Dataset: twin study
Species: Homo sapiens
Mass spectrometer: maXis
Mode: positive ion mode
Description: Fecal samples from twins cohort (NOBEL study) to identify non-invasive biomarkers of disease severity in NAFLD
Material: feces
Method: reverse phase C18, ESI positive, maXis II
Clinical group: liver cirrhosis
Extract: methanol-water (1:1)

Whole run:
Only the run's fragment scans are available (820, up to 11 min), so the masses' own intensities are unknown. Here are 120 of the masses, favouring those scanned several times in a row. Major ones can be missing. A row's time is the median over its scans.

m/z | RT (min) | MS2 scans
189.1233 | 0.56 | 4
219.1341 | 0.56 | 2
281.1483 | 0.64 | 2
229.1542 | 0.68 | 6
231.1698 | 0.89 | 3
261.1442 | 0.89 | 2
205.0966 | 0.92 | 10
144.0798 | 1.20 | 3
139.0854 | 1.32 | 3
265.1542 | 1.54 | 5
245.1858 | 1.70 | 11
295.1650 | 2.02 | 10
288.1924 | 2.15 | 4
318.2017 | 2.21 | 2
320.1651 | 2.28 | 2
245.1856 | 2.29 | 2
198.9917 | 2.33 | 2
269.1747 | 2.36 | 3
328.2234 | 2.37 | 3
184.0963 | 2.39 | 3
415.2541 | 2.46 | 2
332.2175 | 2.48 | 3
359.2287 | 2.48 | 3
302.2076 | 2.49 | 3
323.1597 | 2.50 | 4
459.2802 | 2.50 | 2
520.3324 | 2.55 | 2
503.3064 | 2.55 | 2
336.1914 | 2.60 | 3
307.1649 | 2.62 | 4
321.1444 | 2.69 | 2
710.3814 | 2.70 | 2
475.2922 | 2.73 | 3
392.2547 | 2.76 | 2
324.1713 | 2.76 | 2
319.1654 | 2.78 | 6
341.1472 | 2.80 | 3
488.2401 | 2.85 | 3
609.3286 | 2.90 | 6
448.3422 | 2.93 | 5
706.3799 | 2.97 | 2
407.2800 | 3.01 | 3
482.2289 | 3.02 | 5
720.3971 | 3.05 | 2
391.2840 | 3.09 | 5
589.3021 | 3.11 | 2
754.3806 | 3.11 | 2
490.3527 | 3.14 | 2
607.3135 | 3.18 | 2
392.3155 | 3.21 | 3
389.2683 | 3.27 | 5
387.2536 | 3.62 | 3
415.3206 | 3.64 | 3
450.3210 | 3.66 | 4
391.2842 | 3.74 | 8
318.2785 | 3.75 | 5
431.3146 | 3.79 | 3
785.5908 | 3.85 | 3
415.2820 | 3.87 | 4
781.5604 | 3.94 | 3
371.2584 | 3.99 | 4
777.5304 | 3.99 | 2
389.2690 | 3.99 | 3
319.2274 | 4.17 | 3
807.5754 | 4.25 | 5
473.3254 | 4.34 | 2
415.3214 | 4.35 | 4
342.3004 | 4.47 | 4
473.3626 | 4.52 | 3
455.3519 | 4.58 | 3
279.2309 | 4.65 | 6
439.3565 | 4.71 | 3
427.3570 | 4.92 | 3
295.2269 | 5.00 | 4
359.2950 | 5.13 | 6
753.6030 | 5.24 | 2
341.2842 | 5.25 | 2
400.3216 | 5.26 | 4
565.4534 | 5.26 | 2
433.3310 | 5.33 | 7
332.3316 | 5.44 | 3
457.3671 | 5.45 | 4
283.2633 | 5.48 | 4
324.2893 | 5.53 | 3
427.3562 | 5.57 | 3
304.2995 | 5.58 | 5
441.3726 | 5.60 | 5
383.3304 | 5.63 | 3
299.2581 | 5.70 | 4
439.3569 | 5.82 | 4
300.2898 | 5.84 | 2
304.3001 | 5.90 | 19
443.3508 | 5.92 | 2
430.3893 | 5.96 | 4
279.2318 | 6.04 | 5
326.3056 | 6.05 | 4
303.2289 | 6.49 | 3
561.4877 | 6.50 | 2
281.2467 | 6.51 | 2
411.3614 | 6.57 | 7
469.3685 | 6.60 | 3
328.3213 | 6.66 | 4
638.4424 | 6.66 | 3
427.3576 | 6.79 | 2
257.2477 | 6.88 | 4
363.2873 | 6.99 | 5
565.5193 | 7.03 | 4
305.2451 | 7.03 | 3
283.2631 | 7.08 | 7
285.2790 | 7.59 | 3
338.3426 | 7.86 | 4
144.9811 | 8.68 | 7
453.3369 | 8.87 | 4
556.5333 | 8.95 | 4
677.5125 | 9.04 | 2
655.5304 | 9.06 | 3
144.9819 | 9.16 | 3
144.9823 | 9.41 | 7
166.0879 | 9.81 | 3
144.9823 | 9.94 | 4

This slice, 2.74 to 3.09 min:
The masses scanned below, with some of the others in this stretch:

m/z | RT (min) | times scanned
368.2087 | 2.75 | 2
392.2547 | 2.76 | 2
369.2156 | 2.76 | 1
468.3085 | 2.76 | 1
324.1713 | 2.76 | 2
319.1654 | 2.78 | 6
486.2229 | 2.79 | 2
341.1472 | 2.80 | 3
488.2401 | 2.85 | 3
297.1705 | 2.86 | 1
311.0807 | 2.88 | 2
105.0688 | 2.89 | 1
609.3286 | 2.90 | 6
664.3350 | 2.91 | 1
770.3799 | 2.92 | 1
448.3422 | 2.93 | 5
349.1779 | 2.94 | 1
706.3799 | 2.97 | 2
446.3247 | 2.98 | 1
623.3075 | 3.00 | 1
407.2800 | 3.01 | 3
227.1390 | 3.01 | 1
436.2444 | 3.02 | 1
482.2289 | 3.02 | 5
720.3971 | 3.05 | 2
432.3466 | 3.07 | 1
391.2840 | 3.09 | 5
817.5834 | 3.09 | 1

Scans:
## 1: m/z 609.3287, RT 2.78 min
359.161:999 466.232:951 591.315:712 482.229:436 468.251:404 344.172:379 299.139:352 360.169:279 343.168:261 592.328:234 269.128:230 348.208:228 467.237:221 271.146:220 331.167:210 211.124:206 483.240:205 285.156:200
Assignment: C33H45N4O7+; most likely C33H44N4O7 as [M+H]+. No structure assigned. Likely class: Tetrapyrroles and derivatives. A better scan would help confirm this.
Peak assignments: 269.128: C16H17N2O2+; 271.146: C21H19+; 285.156: C17H21N2O2+; 299.139: C17H19N2O3+; 331.167: C23H23O2+; 343.168: C24H23O2+; 344.172: C22H22N3O+; 348.208: C24H28O2+•; 359.161: C24H23O3+; 360.169: C22H22N3O2+; 468.251: C31H34NO3+; 482.229: C31H32NO4+; 483.240: C31H33NO4+•; 591.315: C33H43N4O6+

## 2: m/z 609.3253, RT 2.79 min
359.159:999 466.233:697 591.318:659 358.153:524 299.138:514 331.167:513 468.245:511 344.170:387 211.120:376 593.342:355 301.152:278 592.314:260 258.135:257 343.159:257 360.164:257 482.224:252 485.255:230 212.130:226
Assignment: C33H45N4O7+; most likely C33H44N4O7 as [M+H]+. No structure assigned. A better scan would help confirm this.
Peak assignments: 211.120: C11H17NO3+•; 212.130: C14H16N2+•; 258.135: C15H18N2O2+•; 299.138: C17H19N2O3+; 301.152: C17H21N2O3+; 331.167: C23H23O2+; 343.159: C14H23N4O6+; 344.170: C16H26NO7+; 358.153: C22H20N3O2+; 359.159: C19H23N2O5+; 468.245: C26H34N3O5+; 482.224: C26H32N3O6+; 485.255: C31H35NO4+•

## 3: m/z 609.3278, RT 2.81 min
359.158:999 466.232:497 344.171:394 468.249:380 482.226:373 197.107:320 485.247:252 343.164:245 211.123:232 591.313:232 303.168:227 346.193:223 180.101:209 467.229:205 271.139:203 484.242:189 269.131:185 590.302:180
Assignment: Tentative composition C33H45N4O7+. Likely class: Tetrapyrroles and derivatives.
Peak assignments: 180.101: C10H14NO2+; 211.123: C14H15N2+; 271.139: C11H19N4O4+; 303.168: C17H23N2O3+; 343.164: C19H23N2O4+; 344.171: C19H24N2O4+•; 346.193: C15H28N3O6+; 359.158: C19H23N2O5+; 482.226: C26H32N3O6+; 485.247: C28H37O7+; 591.313: C33H43N4O6+

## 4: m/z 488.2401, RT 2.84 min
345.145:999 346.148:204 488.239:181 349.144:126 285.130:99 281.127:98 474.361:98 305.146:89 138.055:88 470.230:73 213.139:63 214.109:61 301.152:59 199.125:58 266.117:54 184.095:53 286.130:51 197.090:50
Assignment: Tentative composition C25H34N3O7+. A better scan would help confirm this.
Peak assignments: 138.055: C7H8NO2+; 184.095: C9H14NO3+; 197.090: C9H13N2O3+; 266.117: C17H16NO2+; 281.127: C17H17N2O2+; 301.152: C17H21N2O3+; 345.145: C23H21O3+; 488.239: C25H34N3O7+ precursor

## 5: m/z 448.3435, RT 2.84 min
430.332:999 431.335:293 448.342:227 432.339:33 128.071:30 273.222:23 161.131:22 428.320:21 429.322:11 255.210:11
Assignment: Ion formula C27H46NO4+; adduct and structure open. A better scan would help confirm this.

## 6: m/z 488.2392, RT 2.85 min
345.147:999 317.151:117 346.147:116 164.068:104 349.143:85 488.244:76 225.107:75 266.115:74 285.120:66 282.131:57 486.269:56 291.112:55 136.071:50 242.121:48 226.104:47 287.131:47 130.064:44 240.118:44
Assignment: Tentative composition C25H34N3O7+. A better scan would help confirm this.
Peak assignments: 130.064: C9H8N+; 136.071: C3H10N3O3+; 225.107: C7H17N2O6+; 240.118: C7H18N3O6+; 242.121: C8H20NO7+; 266.115: C17H16NO2+; 282.131: C14H20NO5+; 285.120: C16H17N2O3+; 317.151: C22H21O2+; 345.147: C23H21O3+; 349.143: C22H21O4+

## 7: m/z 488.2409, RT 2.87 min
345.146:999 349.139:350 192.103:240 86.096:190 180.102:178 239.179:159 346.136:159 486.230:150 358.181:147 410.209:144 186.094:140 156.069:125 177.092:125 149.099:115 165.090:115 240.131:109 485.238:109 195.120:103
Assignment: Tentative composition C25H34N3O7+. A better scan would help confirm this.
Peak assignments: 86.096: C5H12N+; 165.090: C10H13O2+; 180.102: C10H14NO2+; 239.179: C18H23+; 345.146: C23H21O3+; 346.136: C17H20N3O5+

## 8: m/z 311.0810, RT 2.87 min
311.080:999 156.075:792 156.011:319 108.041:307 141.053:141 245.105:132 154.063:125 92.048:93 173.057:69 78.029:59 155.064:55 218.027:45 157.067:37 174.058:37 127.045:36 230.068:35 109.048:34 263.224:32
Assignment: Likely Sulfadimethoxine, COc1cc(NS(=O)(=O)c2ccc(N)cc2)nc(OC)n1 (C12H14N4O4S, [M+H]+). A better scan would help confirm this.
Chance of each structure for C12H14N4O4S [M+H]+: Sulfadimethoxine, COc1cc(NS(=O)(=O)c2ccc(N)cc2)nc(OC)n1 73%; Sulfadoxine, COc1ncnc(NS(=O)(=O)c2ccc(N)cc2)c1OC 7%; sulphamoprine, COc1cc(OC)nc(NS(=O)(=O)c2ccc(N)cc2)n1 7%; other 13%
Peak assignments: 92.048: C6H6N+ from *c1ccc(N)cc1; 109.048: C3H9O4+; 141.053: C5H7N3O2+•; 156.011: C6H6NO2S+ from *S(=O)(=O)c1ccc(N)cc1; 156.075: C6H10N3O2+ from *Nc1cc(OC)nc(OC)n1; 157.067: C8H13OS+; 174.058: C7H12NO2S+; 311.080: C12H15N4O4S+ precursor

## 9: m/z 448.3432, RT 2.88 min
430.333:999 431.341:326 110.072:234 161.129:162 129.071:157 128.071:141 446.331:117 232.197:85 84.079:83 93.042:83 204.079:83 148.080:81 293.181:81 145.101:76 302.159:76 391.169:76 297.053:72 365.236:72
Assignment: Ion formula C27H46NO4+; adduct and structure open. A better scan would help confirm this.

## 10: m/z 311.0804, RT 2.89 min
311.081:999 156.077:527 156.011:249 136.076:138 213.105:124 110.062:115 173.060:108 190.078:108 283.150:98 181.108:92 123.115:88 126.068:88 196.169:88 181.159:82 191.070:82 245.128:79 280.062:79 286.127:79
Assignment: Tentatively Sulfadimethoxine, COc1cc(NS(=O)(=O)c2ccc(N)cc2)nc(OC)n1 (C12H14N4O4S, [M+H]+).
Chance of each structure for C12H14N4O4S [M+H]+: Sulfadimethoxine, COc1cc(NS(=O)(=O)c2ccc(N)cc2)nc(OC)n1 56%; Sulfadoxine, COc1ncnc(NS(=O)(=O)c2ccc(N)cc2)c1OC 21%; sulphamoprine, COc1cc(OC)nc(NS(=O)(=O)c2ccc(N)cc2)n1 7%; other 16%
Peak assignments: 123.115: C9H15+; 136.076: C8H10NO+; 156.011: C6H6NO2S+; 181.108: C8H13N4O+; 280.062: C11H12N4O3S+•; 311.081: C12H15N4O4S+ precursor

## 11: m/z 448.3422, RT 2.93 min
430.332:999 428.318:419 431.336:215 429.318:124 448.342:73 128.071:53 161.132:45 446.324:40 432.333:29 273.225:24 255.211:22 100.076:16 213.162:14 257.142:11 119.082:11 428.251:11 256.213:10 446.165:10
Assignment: Ion formula C27H46NO4+; adduct and structure open. A better scan would help confirm this.

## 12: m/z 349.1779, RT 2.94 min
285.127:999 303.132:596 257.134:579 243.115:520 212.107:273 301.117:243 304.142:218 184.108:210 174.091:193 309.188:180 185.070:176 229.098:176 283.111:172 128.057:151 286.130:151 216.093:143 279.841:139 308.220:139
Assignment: Tentative composition C18H25N2O5+. A better scan would help confirm this.

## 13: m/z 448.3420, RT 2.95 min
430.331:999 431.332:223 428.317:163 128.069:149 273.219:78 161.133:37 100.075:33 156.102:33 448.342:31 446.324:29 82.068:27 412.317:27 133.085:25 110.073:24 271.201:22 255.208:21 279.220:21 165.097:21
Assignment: Ion formula C27H46NO4+; adduct and structure open. Likely class: Steroids and steroid derivatives.
Peak assignments: 128.069: C6H10NO2+; 273.219: C19H29O+; 430.331: C27H44NO3+; 448.342: C27H46NO4+ precursor

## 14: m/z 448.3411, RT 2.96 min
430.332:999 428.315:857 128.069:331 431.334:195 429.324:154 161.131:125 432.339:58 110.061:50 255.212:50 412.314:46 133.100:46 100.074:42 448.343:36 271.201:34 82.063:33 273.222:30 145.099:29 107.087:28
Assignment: Ion formula C27H46NO4+; adduct and structure open. A better scan would help confirm this.

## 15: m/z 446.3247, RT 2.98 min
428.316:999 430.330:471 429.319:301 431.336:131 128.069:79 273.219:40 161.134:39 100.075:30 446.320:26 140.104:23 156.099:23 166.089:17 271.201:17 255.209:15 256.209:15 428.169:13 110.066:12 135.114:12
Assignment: Ion formula C27H44NO4+; adduct and structure open. Likely class: Steroids and steroid derivatives.
Peak assignments: 128.069: C6H10NO2+; 273.219: C19H29O+; 428.316: C27H42NO3+; 446.320: C27H44NO4+ precursor

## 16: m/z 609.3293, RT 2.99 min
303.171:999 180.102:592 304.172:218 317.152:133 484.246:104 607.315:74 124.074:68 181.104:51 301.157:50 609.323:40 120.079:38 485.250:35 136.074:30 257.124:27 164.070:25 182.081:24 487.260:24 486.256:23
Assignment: C33H45N4O7+; most likely C33H44N4O7 as [M+H]+. No structure assigned.
Peak assignments: 124.074: C7H10NO+; 180.102: C10H14NO2+; 301.157: C22H21O+; 317.152: C22H21O2+; 484.246: C31H34NO4+; 609.323: C33H45N4O7+ precursor

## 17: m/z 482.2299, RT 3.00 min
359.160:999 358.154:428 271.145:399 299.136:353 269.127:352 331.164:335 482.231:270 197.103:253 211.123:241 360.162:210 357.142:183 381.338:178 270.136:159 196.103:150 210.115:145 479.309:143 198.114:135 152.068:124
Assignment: C26H32N3O6+; most likely C26H31N3O6 as [M+H]+. No structure assigned. A better scan would help confirm this.
Peak assignments: 197.103: C10H15NO3+•; 198.114: C13H14N2+•; 210.115: C14H14N2+•; 269.127: C16H17N2O2+; 270.136: C16H18N2O2+•; 271.145: C21H19+; 299.136: C17H19N2O3+; 331.164: C18H23N2O4+; 357.142: C19H21N2O5+; 358.154: C24H22O3+•; 482.231: C26H32N3O6+ precursor

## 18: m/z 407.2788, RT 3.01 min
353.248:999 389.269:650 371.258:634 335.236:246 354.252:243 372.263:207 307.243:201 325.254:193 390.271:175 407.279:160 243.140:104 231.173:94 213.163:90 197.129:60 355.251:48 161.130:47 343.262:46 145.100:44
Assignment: Ion formula C24H39O5+; adduct and structure open. A better scan would help confirm this.

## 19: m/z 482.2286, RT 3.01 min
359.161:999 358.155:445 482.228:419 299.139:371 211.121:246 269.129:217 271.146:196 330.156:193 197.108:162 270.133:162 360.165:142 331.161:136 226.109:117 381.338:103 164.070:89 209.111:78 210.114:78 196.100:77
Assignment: C26H32N3O6+; most likely C26H31N3O6 as [M+H]+. No structure assigned. A better scan would help confirm this.
Peak assignments: 164.070: C9H10NO2+; 209.111: C7H17N2O5+; 211.121: C14H15N2+; 226.109: C14H14N2O+•; 270.133: C13H20NO5+; 271.146: C21H19+; 331.161: C18H23N2O4+; 358.155: C24H22O3+•; 359.161: C24H23O3+; 482.228: C26H32N3O6+ precursor

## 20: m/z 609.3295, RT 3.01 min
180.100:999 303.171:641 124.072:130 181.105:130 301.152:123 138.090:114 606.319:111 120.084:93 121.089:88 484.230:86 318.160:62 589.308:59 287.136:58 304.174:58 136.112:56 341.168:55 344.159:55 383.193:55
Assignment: Tentative composition C33H45N4O7+. Likely class: Tetrapyrroles and derivatives.
Peak assignments: 136.112: C9H14N+; 138.090: C8H12NO+; 180.100: C10H14NO2+; 287.136: C16H19N2O3+; 301.152: C17H21N2O3+; 341.168: C16H25N2O6+; 344.159: C18H22N3O4+; 383.193: C22H27N2O4+; 484.230: C27H34NO7+

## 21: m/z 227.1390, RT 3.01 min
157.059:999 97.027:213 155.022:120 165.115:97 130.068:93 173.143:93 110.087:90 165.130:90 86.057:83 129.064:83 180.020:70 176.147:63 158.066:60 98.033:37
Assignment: Tentatively pentobarbital, CCCC(C)C1(CC)C(=O)NC(=O)NC1=O (C11H18N2O3, [M+H]+). A better scan would help confirm this.
Chance of each structure for C11H18N2O3 [M+H]+: pentobarbital, CCCC(C)C1(CC)C(=O)NC(=O)NC1=O 69%; other 31%
Peak assignments: 129.064: C5H9N2O2+; 157.059: C6H9N2O3+

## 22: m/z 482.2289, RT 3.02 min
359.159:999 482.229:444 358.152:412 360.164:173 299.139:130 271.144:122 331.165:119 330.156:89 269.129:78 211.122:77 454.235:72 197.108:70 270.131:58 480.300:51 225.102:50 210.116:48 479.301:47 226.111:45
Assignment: C26H32N3O6+; most likely C26H31N3O6 as [M+H]+. No structure assigned.
Peak assignments: 211.122: C14H15N2+; 225.102: C14H13N2O+; 270.131: C13H20NO5+; 271.144: C16H19N2O2+; 330.156: C21H20N3O+; 358.152: C19H22N2O5+•; 359.159: C19H23N2O5+; 482.229: C26H32N3O6+ precursor

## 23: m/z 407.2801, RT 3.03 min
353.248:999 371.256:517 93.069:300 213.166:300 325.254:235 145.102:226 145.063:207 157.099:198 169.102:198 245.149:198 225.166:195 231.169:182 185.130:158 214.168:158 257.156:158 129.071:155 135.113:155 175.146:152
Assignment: Ion formula C24H39O5+; adduct and structure open. A better scan would help confirm this.

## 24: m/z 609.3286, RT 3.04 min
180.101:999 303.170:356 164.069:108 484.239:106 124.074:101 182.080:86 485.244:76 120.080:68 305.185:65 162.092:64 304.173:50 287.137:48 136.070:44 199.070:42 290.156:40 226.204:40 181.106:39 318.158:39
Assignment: C33H45N4O7+; most likely C33H44N4O7 as [M+H]+. No structure assigned.
Peak assignments: 120.080: C8H10N+; 124.074: C7H10NO+; 136.070: C3H10N3O3+; 164.069: C9H10NO2+; 180.101: C10H14NO2+; 182.080: C9H12NO3+; 199.070: C8H11N2O4+; 287.137: C16H19N2O3+; 303.170: C17H23N2O3+; 305.185: C17H25N2O3+; 484.239: C26H34N3O6+

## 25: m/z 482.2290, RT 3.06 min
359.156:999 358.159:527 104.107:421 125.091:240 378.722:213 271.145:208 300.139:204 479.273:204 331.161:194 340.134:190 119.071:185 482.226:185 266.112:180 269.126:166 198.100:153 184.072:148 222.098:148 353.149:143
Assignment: C26H32N3O6+; most likely C26H31N3O6 as [M+H]+. No structure assigned. Likely class: Tetrapyrroles and derivatives. A better scan would help confirm this.
Peak assignments: 104.107: C5H14NO+; 198.100: C9H14N2O3+•; 222.098: C11H14N2O3+•; 266.112: C12H16N3O4+; 269.126: C16H17N2O2+; 271.145: C21H19+; 353.149: C20H21N2O4+; 359.156: C19H23N2O5+; 482.226: C26H32N3O6+ precursor

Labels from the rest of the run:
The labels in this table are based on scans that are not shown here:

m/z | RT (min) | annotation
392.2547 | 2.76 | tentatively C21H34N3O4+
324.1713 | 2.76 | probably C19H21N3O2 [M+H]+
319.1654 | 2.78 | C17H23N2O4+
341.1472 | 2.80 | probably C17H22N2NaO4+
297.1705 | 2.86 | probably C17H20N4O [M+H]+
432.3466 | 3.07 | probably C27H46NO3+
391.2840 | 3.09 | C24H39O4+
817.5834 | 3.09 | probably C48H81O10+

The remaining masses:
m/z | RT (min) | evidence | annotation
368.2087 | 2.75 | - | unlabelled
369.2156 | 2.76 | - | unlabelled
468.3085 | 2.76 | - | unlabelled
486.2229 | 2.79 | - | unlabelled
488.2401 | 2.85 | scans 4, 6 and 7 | tentatively C25H34N3O7+
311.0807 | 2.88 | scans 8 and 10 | likely Sulfadimethoxine, C12H14N4O4S [M+H]+, often an added standard
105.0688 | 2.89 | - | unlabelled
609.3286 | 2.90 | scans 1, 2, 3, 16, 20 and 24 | probably C33H44N4O7 [M+H]+
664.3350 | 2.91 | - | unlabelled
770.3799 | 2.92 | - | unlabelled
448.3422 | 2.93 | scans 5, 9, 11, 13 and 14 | probably C27H46NO4+
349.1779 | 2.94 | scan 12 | tentatively C18H25N2O5+
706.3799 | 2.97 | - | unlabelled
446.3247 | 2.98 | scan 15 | C27H44NO4+
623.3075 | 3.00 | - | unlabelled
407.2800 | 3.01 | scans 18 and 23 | probably C24H39O5+
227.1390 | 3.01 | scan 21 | tentatively pentobarbital, C11H18N2O3 [M+H]+
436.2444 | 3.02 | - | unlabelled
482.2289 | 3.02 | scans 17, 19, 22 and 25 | probably C26H31N3O6 [M+H]+
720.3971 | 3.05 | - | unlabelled